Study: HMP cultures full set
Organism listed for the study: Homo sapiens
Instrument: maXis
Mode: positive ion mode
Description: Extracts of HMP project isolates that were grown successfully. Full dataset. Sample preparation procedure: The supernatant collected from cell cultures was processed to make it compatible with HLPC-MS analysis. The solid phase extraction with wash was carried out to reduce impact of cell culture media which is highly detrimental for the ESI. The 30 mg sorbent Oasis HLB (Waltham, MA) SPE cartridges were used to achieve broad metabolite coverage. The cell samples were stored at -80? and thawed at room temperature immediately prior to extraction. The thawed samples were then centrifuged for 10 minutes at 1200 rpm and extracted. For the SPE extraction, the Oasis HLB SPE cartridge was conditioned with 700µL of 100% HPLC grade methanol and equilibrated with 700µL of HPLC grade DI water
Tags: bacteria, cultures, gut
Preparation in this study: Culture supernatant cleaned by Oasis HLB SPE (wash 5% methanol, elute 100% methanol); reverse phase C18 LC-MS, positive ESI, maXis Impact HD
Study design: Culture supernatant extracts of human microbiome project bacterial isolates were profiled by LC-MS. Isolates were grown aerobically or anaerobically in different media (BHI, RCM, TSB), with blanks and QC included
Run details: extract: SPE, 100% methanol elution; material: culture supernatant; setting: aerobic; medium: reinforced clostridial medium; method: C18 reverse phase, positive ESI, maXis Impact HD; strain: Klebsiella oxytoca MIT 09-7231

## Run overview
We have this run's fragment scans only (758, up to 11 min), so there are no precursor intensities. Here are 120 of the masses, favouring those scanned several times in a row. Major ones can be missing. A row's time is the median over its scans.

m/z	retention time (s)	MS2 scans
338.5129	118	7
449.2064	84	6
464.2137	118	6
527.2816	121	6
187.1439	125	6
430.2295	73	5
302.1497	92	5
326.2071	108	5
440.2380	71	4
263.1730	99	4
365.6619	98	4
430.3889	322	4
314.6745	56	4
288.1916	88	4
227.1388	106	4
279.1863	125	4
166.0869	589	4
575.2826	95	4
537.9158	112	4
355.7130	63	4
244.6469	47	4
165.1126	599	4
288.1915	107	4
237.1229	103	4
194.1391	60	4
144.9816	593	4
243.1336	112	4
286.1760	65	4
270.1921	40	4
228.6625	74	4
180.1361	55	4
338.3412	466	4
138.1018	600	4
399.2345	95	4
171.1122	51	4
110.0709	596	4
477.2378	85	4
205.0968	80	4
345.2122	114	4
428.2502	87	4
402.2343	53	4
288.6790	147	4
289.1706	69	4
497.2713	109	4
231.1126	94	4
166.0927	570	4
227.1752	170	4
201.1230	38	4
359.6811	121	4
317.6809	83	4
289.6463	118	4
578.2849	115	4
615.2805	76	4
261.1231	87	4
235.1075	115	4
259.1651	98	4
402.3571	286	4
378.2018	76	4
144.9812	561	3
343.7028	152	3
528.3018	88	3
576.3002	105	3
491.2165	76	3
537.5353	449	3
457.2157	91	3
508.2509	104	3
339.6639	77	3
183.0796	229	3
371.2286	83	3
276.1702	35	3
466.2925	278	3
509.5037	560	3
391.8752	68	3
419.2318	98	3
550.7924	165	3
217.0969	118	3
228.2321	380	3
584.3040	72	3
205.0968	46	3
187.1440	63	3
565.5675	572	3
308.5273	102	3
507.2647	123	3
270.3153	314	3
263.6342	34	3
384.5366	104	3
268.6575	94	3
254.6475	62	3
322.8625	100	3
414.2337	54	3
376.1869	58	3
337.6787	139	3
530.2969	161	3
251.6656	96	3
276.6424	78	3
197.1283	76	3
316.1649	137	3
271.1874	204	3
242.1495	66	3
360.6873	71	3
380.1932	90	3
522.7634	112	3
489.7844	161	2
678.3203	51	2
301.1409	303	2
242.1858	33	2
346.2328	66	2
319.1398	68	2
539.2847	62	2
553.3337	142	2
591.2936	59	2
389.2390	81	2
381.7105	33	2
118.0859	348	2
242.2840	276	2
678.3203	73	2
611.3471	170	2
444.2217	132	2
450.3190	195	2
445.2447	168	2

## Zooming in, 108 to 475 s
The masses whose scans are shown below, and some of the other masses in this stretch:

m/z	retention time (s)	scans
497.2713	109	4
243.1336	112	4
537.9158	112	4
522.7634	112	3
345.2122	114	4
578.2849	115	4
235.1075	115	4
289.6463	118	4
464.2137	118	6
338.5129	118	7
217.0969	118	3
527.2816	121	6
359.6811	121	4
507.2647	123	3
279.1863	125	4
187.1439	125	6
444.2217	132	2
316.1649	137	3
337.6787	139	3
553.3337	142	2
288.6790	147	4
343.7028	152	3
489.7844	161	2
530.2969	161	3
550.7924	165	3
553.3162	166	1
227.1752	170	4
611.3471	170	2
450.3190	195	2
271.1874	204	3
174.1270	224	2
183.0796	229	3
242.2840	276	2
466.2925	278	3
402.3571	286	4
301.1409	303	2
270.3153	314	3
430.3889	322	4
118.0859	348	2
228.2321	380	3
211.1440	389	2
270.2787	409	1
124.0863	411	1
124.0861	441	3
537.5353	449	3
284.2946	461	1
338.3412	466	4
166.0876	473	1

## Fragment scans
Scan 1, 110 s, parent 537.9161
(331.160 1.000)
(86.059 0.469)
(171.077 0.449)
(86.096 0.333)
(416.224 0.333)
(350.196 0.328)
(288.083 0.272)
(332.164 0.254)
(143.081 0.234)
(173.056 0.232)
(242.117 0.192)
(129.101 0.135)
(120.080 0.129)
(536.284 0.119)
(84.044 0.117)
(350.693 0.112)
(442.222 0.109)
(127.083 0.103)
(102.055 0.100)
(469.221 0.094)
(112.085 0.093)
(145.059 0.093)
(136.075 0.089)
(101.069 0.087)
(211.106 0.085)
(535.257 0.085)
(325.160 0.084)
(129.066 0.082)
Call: Low-mass fragments fit 143.081 C6H11N2O2+, 102.055 C4H8NO2+, 86.096 C5H12N+, 86.059 C4H8NO+, 84.044 C4H6NO+. Often a marker: 86.096 (leucine or isoleucine immonium); isomers are possible. Formula: undetermined. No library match.

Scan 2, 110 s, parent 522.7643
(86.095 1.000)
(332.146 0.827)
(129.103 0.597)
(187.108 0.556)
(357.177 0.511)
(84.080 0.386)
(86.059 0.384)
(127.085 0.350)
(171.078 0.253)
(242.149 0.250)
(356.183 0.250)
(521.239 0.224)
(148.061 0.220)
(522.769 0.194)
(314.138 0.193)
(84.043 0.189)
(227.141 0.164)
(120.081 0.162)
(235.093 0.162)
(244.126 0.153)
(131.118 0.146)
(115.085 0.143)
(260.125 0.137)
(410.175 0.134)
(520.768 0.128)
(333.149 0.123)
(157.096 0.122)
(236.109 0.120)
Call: Low-mass fragments fit 115.085 C5H11N2O+, 86.095 C5H12N+, 86.059 C4H8NO+, 84.080 C5H10N+. Often a marker: 86.095 (leucine or isoleucine immonium), 84.080 (lysine or pipecolate immonium); isomers are possible. Formula: undetermined. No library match.

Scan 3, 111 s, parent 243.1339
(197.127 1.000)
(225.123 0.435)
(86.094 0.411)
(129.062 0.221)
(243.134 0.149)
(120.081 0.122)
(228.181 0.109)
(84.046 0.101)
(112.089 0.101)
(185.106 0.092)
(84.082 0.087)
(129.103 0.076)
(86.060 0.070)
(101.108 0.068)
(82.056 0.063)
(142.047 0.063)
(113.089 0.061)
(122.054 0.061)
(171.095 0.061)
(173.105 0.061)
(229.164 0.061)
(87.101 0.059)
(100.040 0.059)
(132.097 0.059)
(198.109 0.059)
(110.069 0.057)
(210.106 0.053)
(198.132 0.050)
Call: C11H19N2O4+; most likely C11H18N2O4 as [M+H]+. No structure assigned. Confidence 0.98. Class: Carboxylic acids and derivatives.
Fragment ions:
- 86.060 = C4H8NO+ loss of C7H11NO3
- 100.040 = C4H6NO2+ loss of C7H13NO2
- 101.108 = C5H13N2+ loss of C6H6O4
- 197.127 = C10H17N2O2+ loss of CH2O2
- 225.123 = C11H17N2O3+ loss of H2O
- 243.134 = C11H19N2O4+ (precursor)
Ranked candidates for C11H18N2O4 [M+H]+:
- Pyroglutamylleucine, CC(C)CC(NC(=O)C1CCC(=O)N1)C(=O)O: 0.29
- PyroglutamylIsoleucine, CCC(C)C(NC(=O)C1CCC(=O)N1)C(=O)O: 0.25
- 2-[(5-oxopyrrolidine-2-carbonyl)amino]hexanoic acid, CCCCC(NC(=O)C1CCC(=O)N1)C(=O)O: 0.07
- something else: 0.39

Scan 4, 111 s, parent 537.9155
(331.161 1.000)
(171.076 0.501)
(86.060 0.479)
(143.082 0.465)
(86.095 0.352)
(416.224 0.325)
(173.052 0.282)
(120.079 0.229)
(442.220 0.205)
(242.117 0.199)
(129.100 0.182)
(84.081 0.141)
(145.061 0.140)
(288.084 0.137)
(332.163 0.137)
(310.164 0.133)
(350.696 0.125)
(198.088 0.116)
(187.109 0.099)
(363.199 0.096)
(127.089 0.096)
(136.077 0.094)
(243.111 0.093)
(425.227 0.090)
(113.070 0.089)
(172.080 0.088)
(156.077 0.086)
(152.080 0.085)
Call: Low-mass fragments fit 113.070 C5H9N2O+, 86.095 C5H12N+, 86.060 C4H8NO+, 84.081 C5H10N+. Often a marker: 86.095 (leucine or isoleucine immonium); isomers are possible. Formula: undetermined. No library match.

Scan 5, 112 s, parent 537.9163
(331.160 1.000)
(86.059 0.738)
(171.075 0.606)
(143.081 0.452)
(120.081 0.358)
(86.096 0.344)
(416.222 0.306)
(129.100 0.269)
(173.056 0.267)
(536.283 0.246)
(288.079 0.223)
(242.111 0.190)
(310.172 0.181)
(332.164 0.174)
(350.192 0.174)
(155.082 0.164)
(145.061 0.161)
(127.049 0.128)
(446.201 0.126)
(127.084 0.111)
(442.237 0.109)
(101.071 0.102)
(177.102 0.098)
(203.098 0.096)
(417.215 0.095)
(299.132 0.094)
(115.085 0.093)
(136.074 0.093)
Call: Low-mass fragments fit 127.049 C5H7N2O2+, 101.071 C4H9N2O+, 86.096 C5H12N+, 86.059 C4H8NO+. Often a marker: 86.096 (leucine or isoleucine immonium); isomers are possible. Formula: undetermined. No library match.

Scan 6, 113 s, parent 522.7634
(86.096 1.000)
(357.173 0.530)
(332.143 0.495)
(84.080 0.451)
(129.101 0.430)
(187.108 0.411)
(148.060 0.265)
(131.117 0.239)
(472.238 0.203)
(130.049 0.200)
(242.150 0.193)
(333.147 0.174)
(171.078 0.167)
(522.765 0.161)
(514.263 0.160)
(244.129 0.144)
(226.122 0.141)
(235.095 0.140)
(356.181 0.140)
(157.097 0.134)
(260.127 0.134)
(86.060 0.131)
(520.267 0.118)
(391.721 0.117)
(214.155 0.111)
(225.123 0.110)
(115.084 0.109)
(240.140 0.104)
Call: Low-mass fragments fit 86.096 C5H12N+, 86.060 C4H8NO+, 84.080 C5H10N+. Often a marker: 86.096 (leucine or isoleucine immonium), 84.080 (lysine or pipecolate immonium); isomers are possible. Formula: undetermined. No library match.

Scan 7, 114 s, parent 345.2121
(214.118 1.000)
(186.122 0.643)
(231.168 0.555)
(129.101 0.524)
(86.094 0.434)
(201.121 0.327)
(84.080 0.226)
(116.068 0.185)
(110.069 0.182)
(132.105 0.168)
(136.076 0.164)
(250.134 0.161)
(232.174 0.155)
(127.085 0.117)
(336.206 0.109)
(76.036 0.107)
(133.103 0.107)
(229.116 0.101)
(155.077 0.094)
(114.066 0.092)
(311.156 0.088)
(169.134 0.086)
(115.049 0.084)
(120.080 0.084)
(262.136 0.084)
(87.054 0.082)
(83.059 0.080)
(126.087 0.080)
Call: Best ion formula, uncertain: C15H29N4O5+. A better scan would help confirm this. Confidence 0.80.
Fragment ions:
- 83.059 = C4H7N2+
- 84.080 = C5H10N+
- 87.054 = C3H7N2O+
- 114.066 = C4H8N3O+
- 115.049 = C4H7N2O2+
- 127.085 = C6H11N2O+
- 136.076 = C8H10NO+
- 169.134 = C9H17N2O+ loss of C6H12N2O4
- 186.122 = C8H16N3O2+ loss of C7H13NO3
- 214.118 = C9H16N3O3+ loss of C6H13NO2
- 231.168 = C11H23N2O3+ loss of C4H6N2O2

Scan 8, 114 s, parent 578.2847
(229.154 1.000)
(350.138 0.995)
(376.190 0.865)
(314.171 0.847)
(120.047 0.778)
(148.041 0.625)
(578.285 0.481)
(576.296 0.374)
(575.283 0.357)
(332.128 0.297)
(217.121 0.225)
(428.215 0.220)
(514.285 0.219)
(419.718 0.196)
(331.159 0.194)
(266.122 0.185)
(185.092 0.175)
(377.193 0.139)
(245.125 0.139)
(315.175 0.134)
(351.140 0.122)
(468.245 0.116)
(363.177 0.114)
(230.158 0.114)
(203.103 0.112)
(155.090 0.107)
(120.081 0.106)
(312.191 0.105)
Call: C24H44N5O9S+; most likely C24H43N5O9S as [M+H]+. No structure assigned. Confidence 0.84.
Fragment ions:
- 120.047 = C4H10NOS+
- 185.092 = C8H13N2O3+
- 203.103 = C8H15N2O4+
- 217.121 = C14H17O2+
- 229.154 = C11H21N2O3+
- 245.125 = C9H17N4O4+
- 312.191 = C15H26N3O4+
- 331.159 = C13H23N4O6+
- 332.128 = C13H22N3O5S+
- 350.138 = C13H24N3O6S+
- 578.285 = C24H44N5O9S+ (precursor)
Ranked candidates for C24H43N5O9S [M+H]+:
- CC(C)CC(NC(=O)C1CCCN1C(=O)C(CCS(C)=O)NC(=O)C(NC(=O)C(N)C(C)O)C(C)O)C(=O)O (in silico): 0.07
- CCC(C)C(NC(=O)C1CCCN1C(=O)C(CCS(C)=O)NC(=O)C(NC(=O)C(N)C(C)O)C(C)O)C(=O)O (in silico): 0.03
- something else: 0.90

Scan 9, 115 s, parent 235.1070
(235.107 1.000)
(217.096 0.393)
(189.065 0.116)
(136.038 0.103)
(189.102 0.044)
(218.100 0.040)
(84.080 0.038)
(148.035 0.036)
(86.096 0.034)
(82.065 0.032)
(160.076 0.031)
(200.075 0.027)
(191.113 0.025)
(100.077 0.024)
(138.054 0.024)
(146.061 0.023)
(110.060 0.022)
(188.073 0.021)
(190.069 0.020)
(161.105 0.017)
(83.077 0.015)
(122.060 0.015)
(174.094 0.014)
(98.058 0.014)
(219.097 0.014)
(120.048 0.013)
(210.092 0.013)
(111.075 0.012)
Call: [M+H]+ of C12H14N2O3; a weak lead is Kleboxymycin, O=C1c2cccc(O)c2NC(O)C2CCCN12 or something close to it. Confidence 0.51.
Fragment ions:
- 82.065 = C5H8N+ loss of C7H7NO3
- 84.080 = C5H10N+ loss of C7H5NO3
- 110.060 = C6H8NO+ loss of C6H7NO2
- 136.038 = C7H6NO2+ loss of C5H9NO
- 138.054 = C7H8NO2+ loss of C5H7NO
- 160.076 = C10H10NO+ loss of C2H5NO2
- 189.065 = C10H9N2O2+ loss of C2H6O
- 189.102 = C11H13N2O+ loss of CH2O2
- 217.096 = C12H13N2O2+ loss of H2O
- 235.107 = C12H15N2O3+ (precursor)
Ranked candidates for C12H14N2O3 [M+H]+:
- Kleboxymycin, O=C1c2cccc(O)c2NC(O)C2CCCN12: 0.43
- something else: 0.57

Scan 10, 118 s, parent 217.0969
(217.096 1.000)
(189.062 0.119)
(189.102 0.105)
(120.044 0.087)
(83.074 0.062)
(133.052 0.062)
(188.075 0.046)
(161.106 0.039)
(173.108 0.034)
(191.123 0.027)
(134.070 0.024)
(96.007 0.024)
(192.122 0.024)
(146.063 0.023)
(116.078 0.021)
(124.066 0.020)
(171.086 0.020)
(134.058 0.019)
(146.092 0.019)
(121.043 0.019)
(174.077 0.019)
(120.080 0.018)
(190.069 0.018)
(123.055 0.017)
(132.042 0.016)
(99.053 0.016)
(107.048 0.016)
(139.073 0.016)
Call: Best ion formula, uncertain: C12H13N2O2+.

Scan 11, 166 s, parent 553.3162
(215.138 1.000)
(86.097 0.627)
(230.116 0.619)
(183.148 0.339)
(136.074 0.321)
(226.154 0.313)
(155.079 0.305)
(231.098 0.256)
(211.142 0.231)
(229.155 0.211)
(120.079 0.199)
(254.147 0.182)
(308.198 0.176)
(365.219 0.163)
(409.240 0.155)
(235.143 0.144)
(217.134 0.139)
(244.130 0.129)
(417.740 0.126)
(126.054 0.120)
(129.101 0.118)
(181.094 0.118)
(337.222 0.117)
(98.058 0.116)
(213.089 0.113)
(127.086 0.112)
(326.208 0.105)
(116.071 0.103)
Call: Low-mass fragments fit 116.071 C5H10NO2+, 86.097 C5H12N+. Often a marker: 86.097 (leucine or isoleucine immonium); isomers are possible. Formula: undetermined. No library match.

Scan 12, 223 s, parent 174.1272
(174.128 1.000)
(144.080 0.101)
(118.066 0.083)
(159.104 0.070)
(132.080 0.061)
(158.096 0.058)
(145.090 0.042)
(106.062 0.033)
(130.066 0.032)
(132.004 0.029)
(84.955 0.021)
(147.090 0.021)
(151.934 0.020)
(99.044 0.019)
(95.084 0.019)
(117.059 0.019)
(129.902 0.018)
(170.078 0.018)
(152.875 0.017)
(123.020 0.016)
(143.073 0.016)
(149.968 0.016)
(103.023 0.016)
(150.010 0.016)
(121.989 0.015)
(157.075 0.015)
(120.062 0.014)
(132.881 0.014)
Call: [M+H]+ of C12H15N; best candidate, uncertain: 2,2,4-Trimethyl-1,2-dihydroquinoline, CC1=CC(C)(C)Nc2ccccc21.

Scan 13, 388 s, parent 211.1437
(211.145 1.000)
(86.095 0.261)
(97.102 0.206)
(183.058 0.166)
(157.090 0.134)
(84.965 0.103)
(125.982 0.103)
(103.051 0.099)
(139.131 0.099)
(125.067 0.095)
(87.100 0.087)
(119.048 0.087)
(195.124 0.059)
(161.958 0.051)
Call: C11H19N2O2+; most likely C11H18N2O2 as [M+H]+. No structure assigned.

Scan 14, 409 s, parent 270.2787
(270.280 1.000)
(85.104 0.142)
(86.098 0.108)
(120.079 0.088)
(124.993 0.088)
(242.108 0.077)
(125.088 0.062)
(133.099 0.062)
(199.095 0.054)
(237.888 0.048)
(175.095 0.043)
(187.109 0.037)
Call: Best ion formula, uncertain: C17H36NO+.

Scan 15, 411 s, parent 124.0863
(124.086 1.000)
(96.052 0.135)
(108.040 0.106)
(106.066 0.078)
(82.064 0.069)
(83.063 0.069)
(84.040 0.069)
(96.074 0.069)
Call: Composition C6H10N3+; not identified further. A better scan would help confirm this.

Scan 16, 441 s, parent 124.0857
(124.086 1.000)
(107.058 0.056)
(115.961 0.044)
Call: Reads as inorganic or metal-containing ion. A better scan would help confirm this. Confidence 0.62.

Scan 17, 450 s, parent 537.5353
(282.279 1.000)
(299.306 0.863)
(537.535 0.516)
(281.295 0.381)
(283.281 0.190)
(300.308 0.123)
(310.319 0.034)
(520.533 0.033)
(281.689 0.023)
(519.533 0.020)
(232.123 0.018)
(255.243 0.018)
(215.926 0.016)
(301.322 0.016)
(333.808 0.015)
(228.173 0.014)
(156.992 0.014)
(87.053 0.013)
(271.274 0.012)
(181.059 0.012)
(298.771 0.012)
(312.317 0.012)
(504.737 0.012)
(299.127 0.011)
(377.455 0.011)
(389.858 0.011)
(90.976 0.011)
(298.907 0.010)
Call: [M+H]+ of C34H68N2O2; a weak lead is N-[2-(hexadecanoylamino)ethyl]hexadecanamide, CCCCCCCCCCCCCCCC(=O)NCCNC(=O)CCCCCCCCCCCCCCC or something close to it. Confidence 0.67. Class: Fatty Acyls.
Fragment ions:
- 281.295 = C18H37N2+
- 282.279 = C18H36NO+
- 299.306 = C18H39N2O+
- 537.535 = C34H69N2O2+ (precursor)

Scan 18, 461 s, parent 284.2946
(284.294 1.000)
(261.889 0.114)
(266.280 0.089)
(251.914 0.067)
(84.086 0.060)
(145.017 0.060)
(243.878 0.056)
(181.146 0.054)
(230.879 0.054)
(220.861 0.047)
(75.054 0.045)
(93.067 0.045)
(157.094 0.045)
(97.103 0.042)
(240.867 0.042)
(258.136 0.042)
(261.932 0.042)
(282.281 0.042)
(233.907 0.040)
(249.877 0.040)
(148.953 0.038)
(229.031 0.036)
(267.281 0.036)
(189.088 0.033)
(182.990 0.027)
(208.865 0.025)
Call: Composition C18H38NO+; not identified further.

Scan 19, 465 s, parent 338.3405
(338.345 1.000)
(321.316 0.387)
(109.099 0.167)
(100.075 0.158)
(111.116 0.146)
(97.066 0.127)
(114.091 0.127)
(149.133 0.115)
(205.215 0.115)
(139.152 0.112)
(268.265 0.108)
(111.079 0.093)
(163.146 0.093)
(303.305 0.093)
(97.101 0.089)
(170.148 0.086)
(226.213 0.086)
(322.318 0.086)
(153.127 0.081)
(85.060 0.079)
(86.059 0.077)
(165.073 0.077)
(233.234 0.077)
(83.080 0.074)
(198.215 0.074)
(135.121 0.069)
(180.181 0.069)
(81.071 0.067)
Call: Low-mass fragments fit 111.116 C8H15+, 97.101 C7H13+, 97.066 C6H9O+, 86.059 C4H8NO+. Formula: undetermined. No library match.

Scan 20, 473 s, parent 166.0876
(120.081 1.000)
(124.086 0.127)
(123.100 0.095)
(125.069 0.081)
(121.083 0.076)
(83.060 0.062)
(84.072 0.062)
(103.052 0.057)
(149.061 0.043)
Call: Formula: undetermined. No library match.

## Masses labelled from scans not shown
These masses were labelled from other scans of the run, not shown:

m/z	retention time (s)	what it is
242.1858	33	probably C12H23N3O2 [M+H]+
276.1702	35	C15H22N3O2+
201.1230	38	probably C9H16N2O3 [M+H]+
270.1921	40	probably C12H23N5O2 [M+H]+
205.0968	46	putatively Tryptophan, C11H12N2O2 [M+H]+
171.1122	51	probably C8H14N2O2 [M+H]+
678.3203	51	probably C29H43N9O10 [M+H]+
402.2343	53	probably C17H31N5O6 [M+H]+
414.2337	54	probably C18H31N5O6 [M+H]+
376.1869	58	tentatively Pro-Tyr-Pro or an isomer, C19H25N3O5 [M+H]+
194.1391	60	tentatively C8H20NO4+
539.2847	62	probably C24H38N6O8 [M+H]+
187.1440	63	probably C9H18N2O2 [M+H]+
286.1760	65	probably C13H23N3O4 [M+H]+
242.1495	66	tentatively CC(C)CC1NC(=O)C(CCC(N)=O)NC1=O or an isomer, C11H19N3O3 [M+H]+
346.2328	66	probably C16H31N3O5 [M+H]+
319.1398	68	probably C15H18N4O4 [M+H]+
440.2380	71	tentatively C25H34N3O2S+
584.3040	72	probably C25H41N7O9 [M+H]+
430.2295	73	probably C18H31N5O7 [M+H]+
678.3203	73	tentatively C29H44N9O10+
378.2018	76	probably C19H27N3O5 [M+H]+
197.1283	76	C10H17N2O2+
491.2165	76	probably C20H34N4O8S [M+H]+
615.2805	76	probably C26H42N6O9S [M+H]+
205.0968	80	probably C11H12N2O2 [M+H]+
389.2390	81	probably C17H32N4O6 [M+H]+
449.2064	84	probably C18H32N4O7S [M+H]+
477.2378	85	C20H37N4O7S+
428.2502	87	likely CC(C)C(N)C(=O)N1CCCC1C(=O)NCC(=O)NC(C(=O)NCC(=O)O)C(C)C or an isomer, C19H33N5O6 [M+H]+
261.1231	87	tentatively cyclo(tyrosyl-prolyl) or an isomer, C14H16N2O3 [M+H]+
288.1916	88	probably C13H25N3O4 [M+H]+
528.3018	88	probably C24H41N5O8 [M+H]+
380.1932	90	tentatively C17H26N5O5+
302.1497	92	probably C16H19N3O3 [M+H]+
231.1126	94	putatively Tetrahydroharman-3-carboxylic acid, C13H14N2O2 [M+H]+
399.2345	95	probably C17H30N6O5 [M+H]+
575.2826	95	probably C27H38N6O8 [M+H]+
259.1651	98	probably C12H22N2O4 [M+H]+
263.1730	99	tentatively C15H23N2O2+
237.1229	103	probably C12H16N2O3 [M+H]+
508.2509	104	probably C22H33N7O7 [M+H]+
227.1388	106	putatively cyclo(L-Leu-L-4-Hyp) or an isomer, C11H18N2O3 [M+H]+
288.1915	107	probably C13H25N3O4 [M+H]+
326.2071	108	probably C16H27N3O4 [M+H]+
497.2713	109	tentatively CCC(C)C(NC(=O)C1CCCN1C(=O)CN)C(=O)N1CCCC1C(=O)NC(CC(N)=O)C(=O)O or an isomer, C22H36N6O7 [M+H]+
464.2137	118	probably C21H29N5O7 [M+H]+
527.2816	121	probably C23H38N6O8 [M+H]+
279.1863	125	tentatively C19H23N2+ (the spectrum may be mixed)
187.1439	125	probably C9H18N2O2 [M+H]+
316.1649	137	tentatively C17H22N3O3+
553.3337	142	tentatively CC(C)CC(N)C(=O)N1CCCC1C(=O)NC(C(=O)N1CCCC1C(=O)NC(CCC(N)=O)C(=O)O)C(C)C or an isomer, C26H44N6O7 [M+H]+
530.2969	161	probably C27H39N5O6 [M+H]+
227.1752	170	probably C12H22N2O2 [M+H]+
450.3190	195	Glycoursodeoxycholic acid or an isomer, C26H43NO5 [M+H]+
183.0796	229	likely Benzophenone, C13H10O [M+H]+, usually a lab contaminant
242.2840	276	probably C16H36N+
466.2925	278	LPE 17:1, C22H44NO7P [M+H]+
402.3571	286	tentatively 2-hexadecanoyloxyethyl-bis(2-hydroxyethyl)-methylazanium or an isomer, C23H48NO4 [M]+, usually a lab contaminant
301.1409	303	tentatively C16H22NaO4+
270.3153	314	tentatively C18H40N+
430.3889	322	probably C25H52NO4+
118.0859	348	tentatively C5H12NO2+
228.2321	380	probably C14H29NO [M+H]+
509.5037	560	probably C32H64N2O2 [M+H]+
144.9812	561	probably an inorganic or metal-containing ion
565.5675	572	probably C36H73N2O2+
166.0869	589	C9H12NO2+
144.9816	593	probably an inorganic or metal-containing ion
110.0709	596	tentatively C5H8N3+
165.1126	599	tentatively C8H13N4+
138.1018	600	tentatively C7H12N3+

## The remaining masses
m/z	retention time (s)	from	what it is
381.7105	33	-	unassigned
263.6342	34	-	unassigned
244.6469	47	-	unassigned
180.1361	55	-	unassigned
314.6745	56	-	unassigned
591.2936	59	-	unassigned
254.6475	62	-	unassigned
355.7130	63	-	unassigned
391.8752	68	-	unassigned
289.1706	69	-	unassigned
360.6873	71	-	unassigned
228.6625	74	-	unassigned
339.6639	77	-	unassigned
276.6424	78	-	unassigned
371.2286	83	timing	probably [M+H-H2O]+ of the molecule that gives 389.2390 (C17H32N4O6)
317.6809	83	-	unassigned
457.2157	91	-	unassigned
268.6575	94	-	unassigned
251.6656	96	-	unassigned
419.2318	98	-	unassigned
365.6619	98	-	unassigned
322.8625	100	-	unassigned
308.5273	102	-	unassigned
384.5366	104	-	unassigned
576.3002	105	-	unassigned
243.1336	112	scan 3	probably C11H18N2O4 [M+H]+
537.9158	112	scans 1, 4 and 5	unassigned
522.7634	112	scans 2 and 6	unassigned
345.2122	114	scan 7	tentatively C15H29N4O5+
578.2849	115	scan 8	probably C24H43N5O9S [M+H]+
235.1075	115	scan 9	tentatively Kleboxymycin or an isomer, C12H14N2O3 [M+H]+
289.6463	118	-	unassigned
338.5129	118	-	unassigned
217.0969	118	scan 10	tentatively C12H13N2O2+
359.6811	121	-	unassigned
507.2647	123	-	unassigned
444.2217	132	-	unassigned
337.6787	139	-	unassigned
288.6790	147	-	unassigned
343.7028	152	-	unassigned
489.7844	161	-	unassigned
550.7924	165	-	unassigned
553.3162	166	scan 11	unassigned
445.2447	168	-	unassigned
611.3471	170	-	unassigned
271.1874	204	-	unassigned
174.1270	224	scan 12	tentatively 2,2,4-Trimethyl-1,2-dihydroquinoline, C12H15N [M+H]+, usually a lab contaminant
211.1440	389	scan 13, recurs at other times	probably C11H18N2O2 [M+H]+ (perhaps background, or a peak's tail)
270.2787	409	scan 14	tentatively C17H36NO+
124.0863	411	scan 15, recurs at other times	probably C6H10N3+ (perhaps background, or a peak's tail)
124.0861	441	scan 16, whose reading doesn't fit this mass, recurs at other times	unassigned (perhaps background, or a peak's tail)
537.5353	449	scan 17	tentatively N-[2-(hexadecanoylamino)ethyl]hexadecanamide or an isomer, C34H68N2O2 [M+H]+, usually a lab contaminant
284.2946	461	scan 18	probably C18H38NO+
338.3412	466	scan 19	unassigned
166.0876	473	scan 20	unassigned
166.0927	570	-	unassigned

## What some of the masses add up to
- At 81 s, 2 masses probably come from one molecule, C17H32N4O6: 389.2390 [M+H]+ and 371.2286 [M+H-H2O]+.